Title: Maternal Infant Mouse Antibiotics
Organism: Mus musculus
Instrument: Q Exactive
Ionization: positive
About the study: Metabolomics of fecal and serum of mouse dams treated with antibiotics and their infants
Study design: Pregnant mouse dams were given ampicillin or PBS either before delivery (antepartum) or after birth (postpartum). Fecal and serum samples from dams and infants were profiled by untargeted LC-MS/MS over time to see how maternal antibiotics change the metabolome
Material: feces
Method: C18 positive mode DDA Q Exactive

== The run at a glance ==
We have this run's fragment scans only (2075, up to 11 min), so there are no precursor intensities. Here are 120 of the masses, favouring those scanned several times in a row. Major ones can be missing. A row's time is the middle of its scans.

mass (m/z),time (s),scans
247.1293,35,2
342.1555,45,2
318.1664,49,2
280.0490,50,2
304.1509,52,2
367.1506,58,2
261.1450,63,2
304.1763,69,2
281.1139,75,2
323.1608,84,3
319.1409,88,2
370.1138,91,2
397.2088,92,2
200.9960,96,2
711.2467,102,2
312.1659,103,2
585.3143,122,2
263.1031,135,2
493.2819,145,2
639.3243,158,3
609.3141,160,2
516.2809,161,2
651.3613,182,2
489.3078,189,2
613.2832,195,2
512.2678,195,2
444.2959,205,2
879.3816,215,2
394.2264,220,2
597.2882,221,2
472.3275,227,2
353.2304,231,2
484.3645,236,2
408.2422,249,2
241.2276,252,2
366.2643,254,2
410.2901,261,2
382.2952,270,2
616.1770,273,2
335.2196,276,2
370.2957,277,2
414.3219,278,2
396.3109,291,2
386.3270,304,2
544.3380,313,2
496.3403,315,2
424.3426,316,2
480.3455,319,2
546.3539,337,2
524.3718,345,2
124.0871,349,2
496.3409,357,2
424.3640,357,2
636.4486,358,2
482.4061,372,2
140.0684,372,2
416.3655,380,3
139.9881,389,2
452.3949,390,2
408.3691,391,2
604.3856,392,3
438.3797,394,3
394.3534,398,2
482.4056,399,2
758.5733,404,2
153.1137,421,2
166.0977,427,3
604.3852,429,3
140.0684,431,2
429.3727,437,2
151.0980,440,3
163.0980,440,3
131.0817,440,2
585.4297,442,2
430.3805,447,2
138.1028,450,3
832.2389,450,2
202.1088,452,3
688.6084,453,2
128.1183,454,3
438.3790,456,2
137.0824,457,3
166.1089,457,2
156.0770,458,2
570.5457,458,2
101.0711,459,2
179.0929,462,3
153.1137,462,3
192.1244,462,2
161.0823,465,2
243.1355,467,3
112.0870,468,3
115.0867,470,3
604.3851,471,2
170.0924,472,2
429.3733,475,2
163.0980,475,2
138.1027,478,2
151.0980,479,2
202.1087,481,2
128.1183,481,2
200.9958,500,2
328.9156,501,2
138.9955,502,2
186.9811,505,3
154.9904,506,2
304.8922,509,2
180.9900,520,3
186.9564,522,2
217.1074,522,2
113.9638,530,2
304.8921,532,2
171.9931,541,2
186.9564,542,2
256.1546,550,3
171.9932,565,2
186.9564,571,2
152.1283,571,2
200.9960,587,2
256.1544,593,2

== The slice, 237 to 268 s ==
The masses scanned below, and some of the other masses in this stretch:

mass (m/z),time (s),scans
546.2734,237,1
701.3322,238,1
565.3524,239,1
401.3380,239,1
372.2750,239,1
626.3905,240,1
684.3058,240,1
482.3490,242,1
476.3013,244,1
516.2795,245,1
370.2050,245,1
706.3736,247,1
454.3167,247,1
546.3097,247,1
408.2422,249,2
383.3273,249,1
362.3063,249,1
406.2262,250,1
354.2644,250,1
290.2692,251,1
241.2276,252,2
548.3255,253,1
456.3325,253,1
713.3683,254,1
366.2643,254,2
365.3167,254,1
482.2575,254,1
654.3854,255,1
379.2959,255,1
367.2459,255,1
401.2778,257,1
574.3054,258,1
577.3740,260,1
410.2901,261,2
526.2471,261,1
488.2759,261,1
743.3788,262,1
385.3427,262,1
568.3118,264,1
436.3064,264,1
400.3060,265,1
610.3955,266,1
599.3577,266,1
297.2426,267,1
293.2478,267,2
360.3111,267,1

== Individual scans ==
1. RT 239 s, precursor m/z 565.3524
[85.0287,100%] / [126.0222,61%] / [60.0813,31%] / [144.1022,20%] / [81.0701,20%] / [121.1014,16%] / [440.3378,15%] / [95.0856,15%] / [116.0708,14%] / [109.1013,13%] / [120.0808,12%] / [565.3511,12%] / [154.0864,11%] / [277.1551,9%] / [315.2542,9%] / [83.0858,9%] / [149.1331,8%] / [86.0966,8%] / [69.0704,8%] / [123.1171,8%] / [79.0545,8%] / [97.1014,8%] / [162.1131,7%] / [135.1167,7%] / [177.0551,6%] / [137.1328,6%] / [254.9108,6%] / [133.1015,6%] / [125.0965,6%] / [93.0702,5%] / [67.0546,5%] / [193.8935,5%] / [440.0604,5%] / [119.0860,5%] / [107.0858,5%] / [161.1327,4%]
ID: Likely formula C27H52N2O8S ([M+H]+, ion C27H53N2O8S+).
Chance of each structure for C27H52N2O8S [M+H]+: C[N+](C)(C)CC(CC(=O)[O-])OC(=O)CCCCCCCCCCCCCCCCC(=O)NCCS(=O)(=O)O (in silico) (22%); none of these (78%)
Peak assignments: 565.3511 C27H53N2O8S+ (precursor); 440.3378 C25H46NO5+; 315.2542 C18H35O4+; 277.1551 C15H21N2O3+; 177.0551 C10H9O3+; 162.1131 C7H16NO3+; 161.1327 C12H17+; 154.0864 C8H12NO2+; 149.1331 C11H17+; 144.1022 C7H14NO2+; 137.1328 C10H17+; 135.1167 C10H15+; 133.1015 C10H13+; 126.0222 C2H8NO3S+; 125.0965 C8H13O+; 123.1171 C9H15+; 121.1014 C9H13+; 120.0808 C8H10N+; 119.0860 C9H11+; 116.0708 C5H10NO2+; 109.1013 C8H13+; 107.0858 C8H11+; 97.1014 C7H13+; 95.0856 C7H11+; 93.0702 C7H9+; 86.0966 C5H12N+; 85.0287 C4H5O2+; 83.0858 C6H11+; 81.0701 C6H9+; 79.0545 C6H7+; 69.0704 C5H9+; 67.0546 C5H7+; 60.0813 C3H10N+

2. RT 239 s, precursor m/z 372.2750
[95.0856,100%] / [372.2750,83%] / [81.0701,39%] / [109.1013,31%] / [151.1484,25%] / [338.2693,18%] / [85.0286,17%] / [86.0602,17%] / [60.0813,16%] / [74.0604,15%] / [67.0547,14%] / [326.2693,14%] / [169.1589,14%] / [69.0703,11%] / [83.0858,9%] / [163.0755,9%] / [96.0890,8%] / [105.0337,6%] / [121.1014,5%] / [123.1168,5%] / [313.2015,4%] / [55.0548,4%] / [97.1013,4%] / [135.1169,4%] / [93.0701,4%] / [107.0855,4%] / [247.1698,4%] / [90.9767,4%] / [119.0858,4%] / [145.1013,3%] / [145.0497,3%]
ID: Likely formula C20H37NO5 ([M+H]+, ion C20H38NO5+).
Peak assignments: 372.2750 C20H38NO5+ (precursor); 326.2693 C19H36NO3+ (CH2O2 lost); 313.2015 C17H29O5+ (C3H9N lost); 169.1589 C11H21O+; 163.0755 C10H11O2+; 151.1484 C11H19+; 135.1169 C10H15+; 123.1168 C9H15+; 121.1014 C9H13+; 109.1013 C8H13+; 105.0337 C7H5O+; 97.1013 C7H13+; 95.0856 C7H11+; 93.0701 C7H9+; 86.0602 C4H8NO+; 85.0286 C4H5O2+; 83.0858 C6H11+; 81.0701 C6H9+; 74.0604 C3H8NO+; 69.0703 C5H9+; 67.0547 C5H7+; 60.0813 C3H10N+; 55.0548 C4H7+

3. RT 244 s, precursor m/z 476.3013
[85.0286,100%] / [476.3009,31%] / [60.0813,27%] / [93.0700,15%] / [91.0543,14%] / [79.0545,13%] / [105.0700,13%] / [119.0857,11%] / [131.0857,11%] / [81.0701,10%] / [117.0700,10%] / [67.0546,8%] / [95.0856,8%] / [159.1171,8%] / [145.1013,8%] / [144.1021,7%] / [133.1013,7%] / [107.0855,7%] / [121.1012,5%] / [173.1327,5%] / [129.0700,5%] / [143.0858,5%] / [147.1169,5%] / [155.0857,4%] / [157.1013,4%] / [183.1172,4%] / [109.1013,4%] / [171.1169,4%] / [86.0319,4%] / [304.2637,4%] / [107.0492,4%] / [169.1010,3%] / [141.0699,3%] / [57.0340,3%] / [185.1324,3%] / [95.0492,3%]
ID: Ion formula C27H42NO6+; adduct and structure open.
Peak assignments: 476.3009 C27H42NO6+ (precursor); 173.1327 C13H17+; 159.1171 C12H15+; 157.1013 C12H13+; 155.0857 C12H11+; 147.1169 C11H15+; 145.1013 C11H13+; 144.1021 C7H14NO2+; 143.0858 C11H11+; 133.1013 C10H13+; 131.0857 C10H11+; 129.0700 C10H9+; 121.1012 C9H13+; 119.0857 C9H11+; 117.0700 C9H9+; 107.0855 C8H11+; 105.0700 C8H9+; 95.0856 C7H11+; 93.0700 C7H9+; 91.0543 C7H7+; 85.0286 C4H5O2+; 81.0701 C6H9+; 79.0545 C6H7+; 67.0546 C5H7+; 60.0813 C3H10N+

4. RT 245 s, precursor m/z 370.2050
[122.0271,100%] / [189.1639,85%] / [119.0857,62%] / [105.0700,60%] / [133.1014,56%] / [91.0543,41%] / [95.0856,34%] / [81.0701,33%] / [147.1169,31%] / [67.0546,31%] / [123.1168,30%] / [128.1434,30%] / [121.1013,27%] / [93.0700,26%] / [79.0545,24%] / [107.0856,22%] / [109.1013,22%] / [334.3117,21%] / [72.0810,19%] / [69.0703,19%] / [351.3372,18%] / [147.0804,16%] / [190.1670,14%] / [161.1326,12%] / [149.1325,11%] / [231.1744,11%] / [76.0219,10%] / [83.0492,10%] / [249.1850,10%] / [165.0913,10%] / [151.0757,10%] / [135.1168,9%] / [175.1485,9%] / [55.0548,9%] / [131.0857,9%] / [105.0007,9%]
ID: Likely formula C19H31NO4S ([M+H]+, ion C19H32NO4S+).
Chance of each structure for C19H31NO4S [M+H]+: CCCCCCCC=CC=CC=CC(CC(=O)O)SCC(N)C(=O)O (in silico) (14%); none of these (86%)
Peak assignments: 249.1850 C16H25O2+; 231.1744 C16H23O+; 189.1639 C14H21+; 175.1485 C13H19+; 165.0913 C10H13O2+; 161.1326 C12H17+; 151.0757 C9H11O2+; 149.1325 C11H17+; 147.1169 C11H15+; 147.0804 C10H11O+; 135.1168 C10H15+; 133.1014 C10H13+; 131.0857 C10H11+; 128.1434 C8H18N+; 123.1168 C9H15+; 122.0271 C3H8NO2S+; 121.1013 C9H13+; 119.0857 C9H11+; 109.1013 C8H13+; 107.0856 C8H11+; 105.0700 C8H9+; 105.0007 C3H5O2S+; 95.0856 C7H11+; 93.0700 C7H9+; 91.0543 C7H7+; 83.0492 C5H7O+; 81.0701 C6H9+; 79.0545 C6H7+; 76.0219 C2H6NS+; 72.0810 C4H10N+; 69.0703 C5H9+; 67.0546 C5H7+; 55.0548 C4H7+

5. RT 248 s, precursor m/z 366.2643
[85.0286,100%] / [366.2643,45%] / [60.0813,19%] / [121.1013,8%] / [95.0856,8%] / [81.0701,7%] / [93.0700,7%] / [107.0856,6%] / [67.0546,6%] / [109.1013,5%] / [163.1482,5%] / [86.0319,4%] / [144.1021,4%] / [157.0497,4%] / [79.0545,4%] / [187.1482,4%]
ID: Level 3: CAR 14:3 | C21H35NO4 | [M+H]+. Double-bond position and branching are not determined.
Peak assignments: 366.2643 C21H36NO4+ (precursor); 163.1482 C12H19+; 157.0497 C7H9O4+; 144.1021 C7H14NO2+; 121.1013 C9H13+; 109.1013 C8H13+; 107.0856 C8H11+; 95.0856 C7H11+; 93.0700 C7H9+; 85.0286 C4H5O2+; 81.0701 C6H9+; 67.0546 C5H7+; 60.0813 C3H10N+

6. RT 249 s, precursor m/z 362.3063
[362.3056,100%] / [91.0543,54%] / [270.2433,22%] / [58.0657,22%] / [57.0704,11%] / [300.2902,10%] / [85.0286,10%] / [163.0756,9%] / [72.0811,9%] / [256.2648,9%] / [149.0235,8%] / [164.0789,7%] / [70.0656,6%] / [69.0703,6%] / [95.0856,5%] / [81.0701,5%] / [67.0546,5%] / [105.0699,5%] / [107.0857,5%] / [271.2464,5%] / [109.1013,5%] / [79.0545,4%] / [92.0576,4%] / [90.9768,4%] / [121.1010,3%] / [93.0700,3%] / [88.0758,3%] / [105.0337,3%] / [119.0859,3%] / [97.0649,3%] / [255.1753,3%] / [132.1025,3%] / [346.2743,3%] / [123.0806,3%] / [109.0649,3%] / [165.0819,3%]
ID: Ion formula probably C23H40NO2+.
Peak assignments: 362.3056 C23H40NO2+ (precursor); 346.2743 C22H36NO2+ (CH4 lost); 270.2433 C16H32NO2+ (C7H8 lost); 256.2648 C16H34NO+; 163.0756 C10H11O2+; 132.1025 C6H14NO2+; 123.0806 C8H11O+; 121.1010 C9H13+; 119.0859 C9H11+; 109.1013 C8H13+; 109.0649 C7H9O+; 107.0857 C8H11+; 105.0699 C8H9+; 105.0337 C7H5O+; 97.0649 C6H9O+; 95.0856 C7H11+; 93.0700 C7H9+; 91.0543 C7H7+; 88.0758 C4H10NO+; 85.0286 C4H5O2+; 81.0701 C6H9+; 79.0545 C6H7+; 72.0811 C4H10N+; 70.0656 C4H8N+; 69.0703 C5H9+; 67.0546 C5H7+; 58.0657 C3H8N+; 57.0704 C4H9+

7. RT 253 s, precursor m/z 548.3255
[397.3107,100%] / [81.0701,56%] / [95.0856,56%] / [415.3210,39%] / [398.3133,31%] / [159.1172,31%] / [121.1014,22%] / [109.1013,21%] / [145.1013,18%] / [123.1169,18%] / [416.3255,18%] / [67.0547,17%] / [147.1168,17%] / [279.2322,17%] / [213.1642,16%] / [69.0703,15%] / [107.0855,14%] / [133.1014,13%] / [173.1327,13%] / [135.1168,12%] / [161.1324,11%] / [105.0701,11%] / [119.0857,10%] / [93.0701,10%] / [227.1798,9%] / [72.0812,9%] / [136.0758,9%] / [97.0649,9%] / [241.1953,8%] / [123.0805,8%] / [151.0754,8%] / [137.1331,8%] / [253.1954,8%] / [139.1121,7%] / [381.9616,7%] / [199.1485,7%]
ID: Likely formula C27H46O8S ([M+NH4]+, ion C27H50NO8S+). Likely class: Steroids and steroid derivatives.
Peak assignments: 279.2322 C18H31O2+; 253.1954 C19H25+; 241.1953 C18H25+; 227.1798 C17H23+; 213.1642 C16H21+; 199.1485 C15H19+; 173.1327 C13H17+; 161.1324 C12H17+; 159.1172 C12H15+; 151.0754 C9H11O2+; 147.1168 C11H15+; 145.1013 C11H13+; 139.1121 C9H15O+; 137.1331 C10H17+; 135.1168 C10H15+; 133.1014 C10H13+; 123.1169 C9H15+; 123.0805 C8H11O+; 121.1014 C9H13+; 119.0857 C9H11+; 109.1013 C8H13+; 107.0855 C8H11+; 105.0701 C8H9+; 97.0649 C6H9O+; 95.0856 C7H11+; 93.0701 C7H9+; 81.0701 C6H9+; 69.0703 C5H9+; 67.0547 C5H7+

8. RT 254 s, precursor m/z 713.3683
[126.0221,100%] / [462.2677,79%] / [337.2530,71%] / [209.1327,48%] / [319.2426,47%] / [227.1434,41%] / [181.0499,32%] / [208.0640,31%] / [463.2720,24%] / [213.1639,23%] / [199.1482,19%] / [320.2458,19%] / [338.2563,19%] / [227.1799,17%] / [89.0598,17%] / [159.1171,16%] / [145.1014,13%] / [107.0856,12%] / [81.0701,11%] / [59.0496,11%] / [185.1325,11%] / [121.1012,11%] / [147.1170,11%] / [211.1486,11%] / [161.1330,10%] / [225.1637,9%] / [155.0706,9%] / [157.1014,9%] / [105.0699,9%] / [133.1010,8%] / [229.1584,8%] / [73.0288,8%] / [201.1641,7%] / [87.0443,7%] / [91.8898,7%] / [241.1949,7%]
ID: Small ions: 161.1330 C12H17+, 159.1171 C12H15+, 157.1014 C12H13+, 155.0706 C8H11O3+, 147.1170 C11H15+, 145.1014 C11H13+, 133.1010 C10H13+, 121.1012 C9H13+, 107.0856 C8H11+, 105.0699 C8H9+, 89.0598 C4H9O2+, 87.0443 C4H7O2+, 81.0701 C6H9+, 73.0288 C3H5O2+, 59.0496 C3H7O+.

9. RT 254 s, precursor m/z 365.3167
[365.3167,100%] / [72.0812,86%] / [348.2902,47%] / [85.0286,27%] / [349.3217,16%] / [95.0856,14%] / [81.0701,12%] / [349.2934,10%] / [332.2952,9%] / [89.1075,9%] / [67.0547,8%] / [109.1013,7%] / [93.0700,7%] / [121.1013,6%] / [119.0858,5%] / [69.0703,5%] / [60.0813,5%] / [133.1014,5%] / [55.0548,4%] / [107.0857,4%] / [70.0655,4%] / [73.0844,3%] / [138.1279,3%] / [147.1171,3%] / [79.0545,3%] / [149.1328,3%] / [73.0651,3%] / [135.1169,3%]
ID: Tentatively the lipid FA 18:3;O amide of putrescine (C22H40N2O2, [M+H]+).
Peak assignments: 365.3167 C22H41N2O2+ (precursor); 348.2902 C22H38NO2+ (NH3 lost); 133.1014 C10H13+; 121.1013 C9H13+; 119.0858 C9H11+; 109.1013 C8H13+; 107.0857 C8H11+; 95.0856 C7H11+; 93.0700 C7H9+; 89.1075 C4H13N2+; 85.0286 C4H5O2+; 81.0701 C6H9+; 72.0812 C4H10N+; 70.0655 C4H8N+; 69.0703 C5H9+; 67.0547 C5H7+; 60.0813 C3H10N+; 55.0548 C4H7+

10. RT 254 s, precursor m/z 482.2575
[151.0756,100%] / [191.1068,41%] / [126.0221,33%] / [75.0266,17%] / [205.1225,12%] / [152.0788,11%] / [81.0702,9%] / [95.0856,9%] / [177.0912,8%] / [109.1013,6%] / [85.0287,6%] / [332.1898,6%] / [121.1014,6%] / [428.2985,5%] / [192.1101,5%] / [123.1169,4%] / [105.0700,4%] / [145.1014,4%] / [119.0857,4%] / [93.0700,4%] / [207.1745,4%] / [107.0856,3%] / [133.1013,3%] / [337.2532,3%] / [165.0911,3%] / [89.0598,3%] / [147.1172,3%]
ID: Likely formula C25H39NO6S ([M+H]+, ion C25H40NO6S+).
Chance of each structure for C25H39NO6S [M+H]+: CC(=CCCC1(C)CCc2cc(O)c(C)c(C)c2O1)CCCC(C)C(=O)NCCS(=O)(=O)O (in silico) (15%); none of these (85%)
Peak assignments: 332.1898 C16H30NO4S+; 205.1225 C13H17O2+; 191.1068 C12H15O2+; 177.0912 C11H13O2+; 151.0756 C9H11O2+; 126.0221 C2H8NO3S+; 123.1169 C9H15+; 121.1014 C9H13+; 109.1013 C8H13+; 105.0700 C8H9+; 95.0856 C7H11+; 85.0287 C4H5O2+; 81.0702 C6H9+; 75.0266 C3H7S+

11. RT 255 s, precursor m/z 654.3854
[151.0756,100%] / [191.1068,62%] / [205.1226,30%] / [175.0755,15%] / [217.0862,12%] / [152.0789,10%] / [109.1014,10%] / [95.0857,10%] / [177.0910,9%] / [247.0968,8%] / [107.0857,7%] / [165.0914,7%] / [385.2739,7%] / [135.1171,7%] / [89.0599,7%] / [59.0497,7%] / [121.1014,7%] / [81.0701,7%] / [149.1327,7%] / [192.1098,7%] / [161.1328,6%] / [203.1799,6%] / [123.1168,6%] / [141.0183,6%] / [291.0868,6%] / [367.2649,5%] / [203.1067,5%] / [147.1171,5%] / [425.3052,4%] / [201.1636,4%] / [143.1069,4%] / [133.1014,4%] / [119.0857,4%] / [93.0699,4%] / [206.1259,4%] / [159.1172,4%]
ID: Ion formula probably C34H56NO11+. This ion alone may not settle the call.
Peak assignments: 425.3052 C28H41O3+; 385.2739 C25H37O3+; 367.2649 C25H35O2+; 291.0868 C15H15O6+; 247.0968 C14H15O4+; 217.0862 C13H13O3+; 205.1226 C13H17O2+; 203.1799 C15H23+; 203.1067 C13H15O2+; 201.1636 C15H21+; 191.1068 C12H15O2+; 177.0910 C11H13O2+; 175.0755 C11H11O2+; 165.0914 C10H13O2+; 161.1328 C12H17+; 151.0756 C9H11O2+; 149.1327 C11H17+; 147.1171 C11H15+; 143.1069 C8H15O2+; 141.0183 C6H5O4+; 135.1171 C10H15+; 133.1014 C10H13+; 123.1168 C9H15+; 121.1014 C9H13+; 119.0857 C9H11+; 109.1014 C8H13+; 107.0857 C8H11+; 95.0857 C7H11+; 93.0699 C7H9+; 89.0599 C4H9O2+; 81.0701 C6H9+; 59.0497 C3H7O+

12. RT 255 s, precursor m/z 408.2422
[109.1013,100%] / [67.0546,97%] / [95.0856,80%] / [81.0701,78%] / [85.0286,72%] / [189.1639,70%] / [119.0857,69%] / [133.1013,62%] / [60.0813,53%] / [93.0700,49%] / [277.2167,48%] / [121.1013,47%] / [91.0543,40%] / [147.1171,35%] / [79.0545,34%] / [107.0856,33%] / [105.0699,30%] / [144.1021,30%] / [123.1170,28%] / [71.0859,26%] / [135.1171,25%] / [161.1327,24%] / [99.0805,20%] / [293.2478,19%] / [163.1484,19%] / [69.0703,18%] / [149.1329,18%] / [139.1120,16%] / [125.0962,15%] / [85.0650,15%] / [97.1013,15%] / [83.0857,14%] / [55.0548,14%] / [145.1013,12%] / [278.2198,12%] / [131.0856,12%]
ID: Ion formula probably C19H38NO6S+. A better scan would help confirm this.
Peak assignments: 277.2167 C18H29O2+; 189.1639 C14H21+; 163.1484 C12H19+; 161.1327 C12H17+; 149.1329 C11H17+; 147.1171 C11H15+; 145.1013 C11H13+; 139.1120 C9H15O+; 135.1171 C10H15+; 133.1013 C10H13+; 131.0856 C10H11+; 125.0962 C8H13O+; 123.1170 C9H15+; 121.1013 C9H13+; 119.0857 C9H11+; 109.1013 C8H13+; 107.0856 C8H11+; 105.0699 C8H9+; 99.0805 C6H11O+; 97.1013 C7H13+; 95.0856 C7H11+; 93.0700 C7H9+; 91.0543 C7H7+; 85.0650 C5H9O+; 85.0286 C4H5O2+; 83.0857 C6H11+; 81.0701 C6H9+; 79.0545 C6H7+; 71.0859 C5H11+; 69.0703 C5H9+; 67.0546 C5H7+; 55.0548 C4H7+

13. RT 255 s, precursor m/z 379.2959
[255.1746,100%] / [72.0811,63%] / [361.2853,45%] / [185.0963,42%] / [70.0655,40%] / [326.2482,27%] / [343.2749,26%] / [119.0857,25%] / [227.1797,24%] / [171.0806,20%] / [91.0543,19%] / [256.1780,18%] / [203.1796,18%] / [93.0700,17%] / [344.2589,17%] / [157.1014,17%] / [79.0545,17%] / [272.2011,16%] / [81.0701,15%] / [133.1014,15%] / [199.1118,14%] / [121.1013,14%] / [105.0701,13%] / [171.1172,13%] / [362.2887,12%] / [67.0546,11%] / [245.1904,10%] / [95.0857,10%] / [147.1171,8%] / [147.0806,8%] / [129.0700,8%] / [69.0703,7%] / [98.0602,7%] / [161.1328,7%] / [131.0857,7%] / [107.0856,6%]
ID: Likely formula C22H38N2O3 ([M+H]+, ion C22H39N2O3+).
Peak assignments: 361.2853 C22H37N2O2+ (H2O lost); 344.2589 C22H34NO2+ (H2O + NH3 lost); 343.2749 C22H35N2O+ (2 H2O lost); 326.2482 C22H32NO+ (2 H2O + NH3 lost); 245.1904 C17H25O+; 203.1796 C15H23+; 199.1118 C14H15O+; 185.0963 C13H13O+; 171.1172 C13H15+; 171.0806 C12H11O+; 161.1328 C12H17+; 157.1014 C12H13+; 147.1171 C11H15+; 147.0806 C10H11O+; 133.1014 C10H13+; 131.0857 C10H11+; 129.0700 C10H9+; 121.1013 C9H13+; 119.0857 C9H11+; 107.0856 C8H11+; 105.0701 C8H9+; 98.0602 C5H8NO+; 95.0857 C7H11+; 93.0700 C7H9+; 91.0543 C7H7+; 81.0701 C6H9+; 79.0545 C6H7+; 72.0811 C4H10N+; 70.0655 C4H8N+; 69.0703 C5H9+; 67.0546 C5H7+

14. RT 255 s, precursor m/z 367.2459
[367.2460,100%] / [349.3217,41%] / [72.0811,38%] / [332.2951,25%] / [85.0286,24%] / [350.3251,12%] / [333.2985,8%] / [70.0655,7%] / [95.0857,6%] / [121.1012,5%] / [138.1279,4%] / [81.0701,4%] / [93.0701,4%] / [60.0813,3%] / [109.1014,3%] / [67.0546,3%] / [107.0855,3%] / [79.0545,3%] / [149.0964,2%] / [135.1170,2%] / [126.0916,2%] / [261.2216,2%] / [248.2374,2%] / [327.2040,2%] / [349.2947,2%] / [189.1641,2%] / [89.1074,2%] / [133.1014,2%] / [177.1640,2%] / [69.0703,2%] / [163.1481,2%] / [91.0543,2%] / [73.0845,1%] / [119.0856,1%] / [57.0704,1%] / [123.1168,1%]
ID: Small ions: 149.0964 C10H13O+, 138.1279 C9H16N+, 135.1170 C10H15+, 126.0916 C7H12NO+, 121.1012 C9H13+, 109.1014 C8H13+, 107.0855 C8H11+, 95.0857 C7H11+, 93.0701 C7H9+, 85.0286 C4H5O2+, 81.0701 C6H9+, 79.0545 C6H7+, 72.0811 C4H10N+, 70.0655 C4H8N+, 67.0546 C5H7+, 60.0813 C3H10N+.

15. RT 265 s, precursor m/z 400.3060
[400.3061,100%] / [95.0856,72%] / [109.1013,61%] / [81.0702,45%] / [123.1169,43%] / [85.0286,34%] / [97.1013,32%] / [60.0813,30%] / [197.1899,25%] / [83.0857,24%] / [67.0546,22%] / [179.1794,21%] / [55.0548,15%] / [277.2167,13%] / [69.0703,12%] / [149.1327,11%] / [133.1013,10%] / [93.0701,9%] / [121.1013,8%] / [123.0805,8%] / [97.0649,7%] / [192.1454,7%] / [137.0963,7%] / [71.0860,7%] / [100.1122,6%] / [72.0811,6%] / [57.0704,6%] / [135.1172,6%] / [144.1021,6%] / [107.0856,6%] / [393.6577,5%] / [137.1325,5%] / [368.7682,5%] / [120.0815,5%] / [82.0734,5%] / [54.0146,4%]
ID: [M+H]+ of CAR 15:1;O, C22H41NO5 (rule-based lipid annotation).
Peak assignments: 400.3061 C22H42NO5+ (precursor); 197.1899 C13H25O+; 179.1794 C13H23+; 149.1327 C11H17+; 144.1021 C7H14NO2+; 137.1325 C10H17+; 137.0963 C9H13O+; 135.1172 C10H15+; 133.1013 C10H13+; 123.1169 C9H15+; 123.0805 C8H11O+; 121.1013 C9H13+; 120.0815 C8H10N+; 109.1013 C8H13+; 107.0856 C8H11+; 100.1122 C6H14N+; 97.1013 C7H13+; 97.0649 C6H9O+; 95.0856 C7H11+; 93.0701 C7H9+; 85.0286 C4H5O2+; 83.0857 C6H11+; 81.0702 C6H9+; 72.0811 C4H10N+; 71.0860 C5H11+; 69.0703 C5H9+; 67.0546 C5H7+; 60.0813 C3H10N+; 57.0704 C4H9+; 55.0548 C4H7+

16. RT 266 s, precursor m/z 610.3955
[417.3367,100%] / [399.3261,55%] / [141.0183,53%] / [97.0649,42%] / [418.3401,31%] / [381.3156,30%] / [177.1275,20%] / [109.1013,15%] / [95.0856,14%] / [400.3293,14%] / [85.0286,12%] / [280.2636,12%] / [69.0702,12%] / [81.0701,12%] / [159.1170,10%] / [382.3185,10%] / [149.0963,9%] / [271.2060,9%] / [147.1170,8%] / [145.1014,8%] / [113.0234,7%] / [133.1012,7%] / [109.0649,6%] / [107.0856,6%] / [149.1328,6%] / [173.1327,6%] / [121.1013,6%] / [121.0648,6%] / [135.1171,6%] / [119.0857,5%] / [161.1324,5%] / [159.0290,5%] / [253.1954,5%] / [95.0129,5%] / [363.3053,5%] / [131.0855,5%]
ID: Likely formula C33H52O9 ([M+NH4]+, ion C33H56NO9+).
Peak assignments: 417.3367 C27H45O3+; 399.3261 C27H43O2+; 381.3156 C27H41O+; 280.2636 C18H34NO+; 271.2060 C19H27O+; 253.1954 C19H25+; 177.1275 C12H17O+; 173.1327 C13H17+; 161.1324 C12H17+; 159.1170 C12H15+; 159.0290 C6H7O5+; 149.1328 C11H17+; 149.0963 C10H13O+; 147.1170 C11H15+; 145.1014 C11H13+; 141.0183 C6H5O4+; 135.1171 C10H15+; 133.1012 C10H13+; 131.0855 C10H11+; 121.1013 C9H13+; 121.0648 C8H9O+; 119.0857 C9H11+; 113.0234 C5H5O3+; 109.1013 C8H13+; 109.0649 C7H9O+; 107.0856 C8H11+; 97.0649 C6H9O+; 95.0856 C7H11+; 95.0129 C5H3O2+; 85.0286 C4H5O2+; 81.0701 C6H9+; 69.0702 C5H9+

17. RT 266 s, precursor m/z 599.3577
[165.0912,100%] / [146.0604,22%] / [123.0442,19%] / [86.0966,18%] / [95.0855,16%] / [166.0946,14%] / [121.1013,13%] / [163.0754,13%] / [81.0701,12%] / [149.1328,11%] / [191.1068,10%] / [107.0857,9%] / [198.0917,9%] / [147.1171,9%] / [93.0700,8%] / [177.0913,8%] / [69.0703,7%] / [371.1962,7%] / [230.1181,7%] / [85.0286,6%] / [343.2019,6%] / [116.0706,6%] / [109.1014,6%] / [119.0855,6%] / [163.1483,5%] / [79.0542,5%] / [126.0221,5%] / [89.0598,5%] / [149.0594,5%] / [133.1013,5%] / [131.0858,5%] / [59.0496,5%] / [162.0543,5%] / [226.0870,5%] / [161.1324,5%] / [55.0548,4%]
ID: Small ions: 163.1483 C12H19+, 149.1328 C11H17+, 147.1171 C11H15+, 133.1013 C10H13+, 131.0858 C10H11+, 123.0442 C7H7O2+, 121.1013 C9H13+, 119.0855 C9H11+, 116.0706 C5H10NO2+, 109.1014 C8H13+, 107.0857 C8H11+, 95.0855 C7H11+, 93.0700 C7H9+, 89.0598 C4H9O2+, 86.0966 C5H12N+, 85.0286 C4H5O2+, 81.0701 C6H9+, 79.0542 C6H7+, 69.0703 C5H9+.

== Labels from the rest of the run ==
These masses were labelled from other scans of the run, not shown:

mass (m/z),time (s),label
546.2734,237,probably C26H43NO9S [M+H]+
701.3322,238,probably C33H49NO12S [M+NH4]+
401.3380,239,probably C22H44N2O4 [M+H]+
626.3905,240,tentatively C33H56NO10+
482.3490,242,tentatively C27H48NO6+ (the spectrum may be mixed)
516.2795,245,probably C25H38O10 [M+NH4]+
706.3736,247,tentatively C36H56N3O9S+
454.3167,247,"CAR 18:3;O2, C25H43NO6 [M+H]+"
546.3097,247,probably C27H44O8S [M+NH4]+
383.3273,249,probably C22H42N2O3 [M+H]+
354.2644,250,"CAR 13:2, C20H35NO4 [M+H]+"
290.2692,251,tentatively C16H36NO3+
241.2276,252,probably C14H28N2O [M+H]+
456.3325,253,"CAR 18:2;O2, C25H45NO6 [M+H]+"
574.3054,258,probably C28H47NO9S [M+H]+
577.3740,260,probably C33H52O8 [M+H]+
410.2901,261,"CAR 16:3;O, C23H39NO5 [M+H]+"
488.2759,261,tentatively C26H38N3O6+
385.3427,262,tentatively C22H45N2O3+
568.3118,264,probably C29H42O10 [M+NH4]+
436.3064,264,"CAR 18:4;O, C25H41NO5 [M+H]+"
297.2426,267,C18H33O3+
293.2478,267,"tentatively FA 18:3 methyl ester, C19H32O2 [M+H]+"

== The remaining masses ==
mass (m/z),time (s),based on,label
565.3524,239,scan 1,probably C27H52N2O8S [M+H]+
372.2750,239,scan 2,probably C20H37NO5 [M+H]+
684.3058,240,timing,probably [M+H]+ of the molecule that gives 701.3322 (C33H49NO12S)
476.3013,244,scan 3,C27H42NO6+
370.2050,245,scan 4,probably C19H31NO4S [M+H]+
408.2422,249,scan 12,tentatively C19H38NO6S+
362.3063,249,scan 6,tentatively C23H40NO2+
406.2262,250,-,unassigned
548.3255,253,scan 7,probably C27H46O8S [M+NH4]+
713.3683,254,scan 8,unassigned
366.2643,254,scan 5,"CAR 14:3, C21H35NO4 [M+H]+"
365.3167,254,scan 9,"tentatively FA 18:3;O amide of putrescine, C22H40N2O2 [M+H]+"
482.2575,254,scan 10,probably C25H39NO6S [M+H]+
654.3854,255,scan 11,tentatively C34H56NO11+
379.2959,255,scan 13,probably C22H38N2O3 [M+H]+
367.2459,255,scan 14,unassigned
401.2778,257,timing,probably [M+Na]+ of the molecule that gives 379.2959 (C22H38N2O3)
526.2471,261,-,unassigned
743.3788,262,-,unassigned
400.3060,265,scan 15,"CAR 15:1;O, C22H41NO5 [M+H]+"
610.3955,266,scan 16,probably C33H52O9 [M+NH4]+
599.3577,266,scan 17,unassigned
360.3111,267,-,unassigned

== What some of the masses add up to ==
- At 238 s, 2 masses probably come from one molecule, C33H49NO12S: 701.3322 [M+NH4]+ and 684.3058 [M+H]+.
- At 255 s, 2 masses probably come from one molecule, C22H38N2O3: 379.2959 [M+H]+ and 401.2778 [M+Na]+.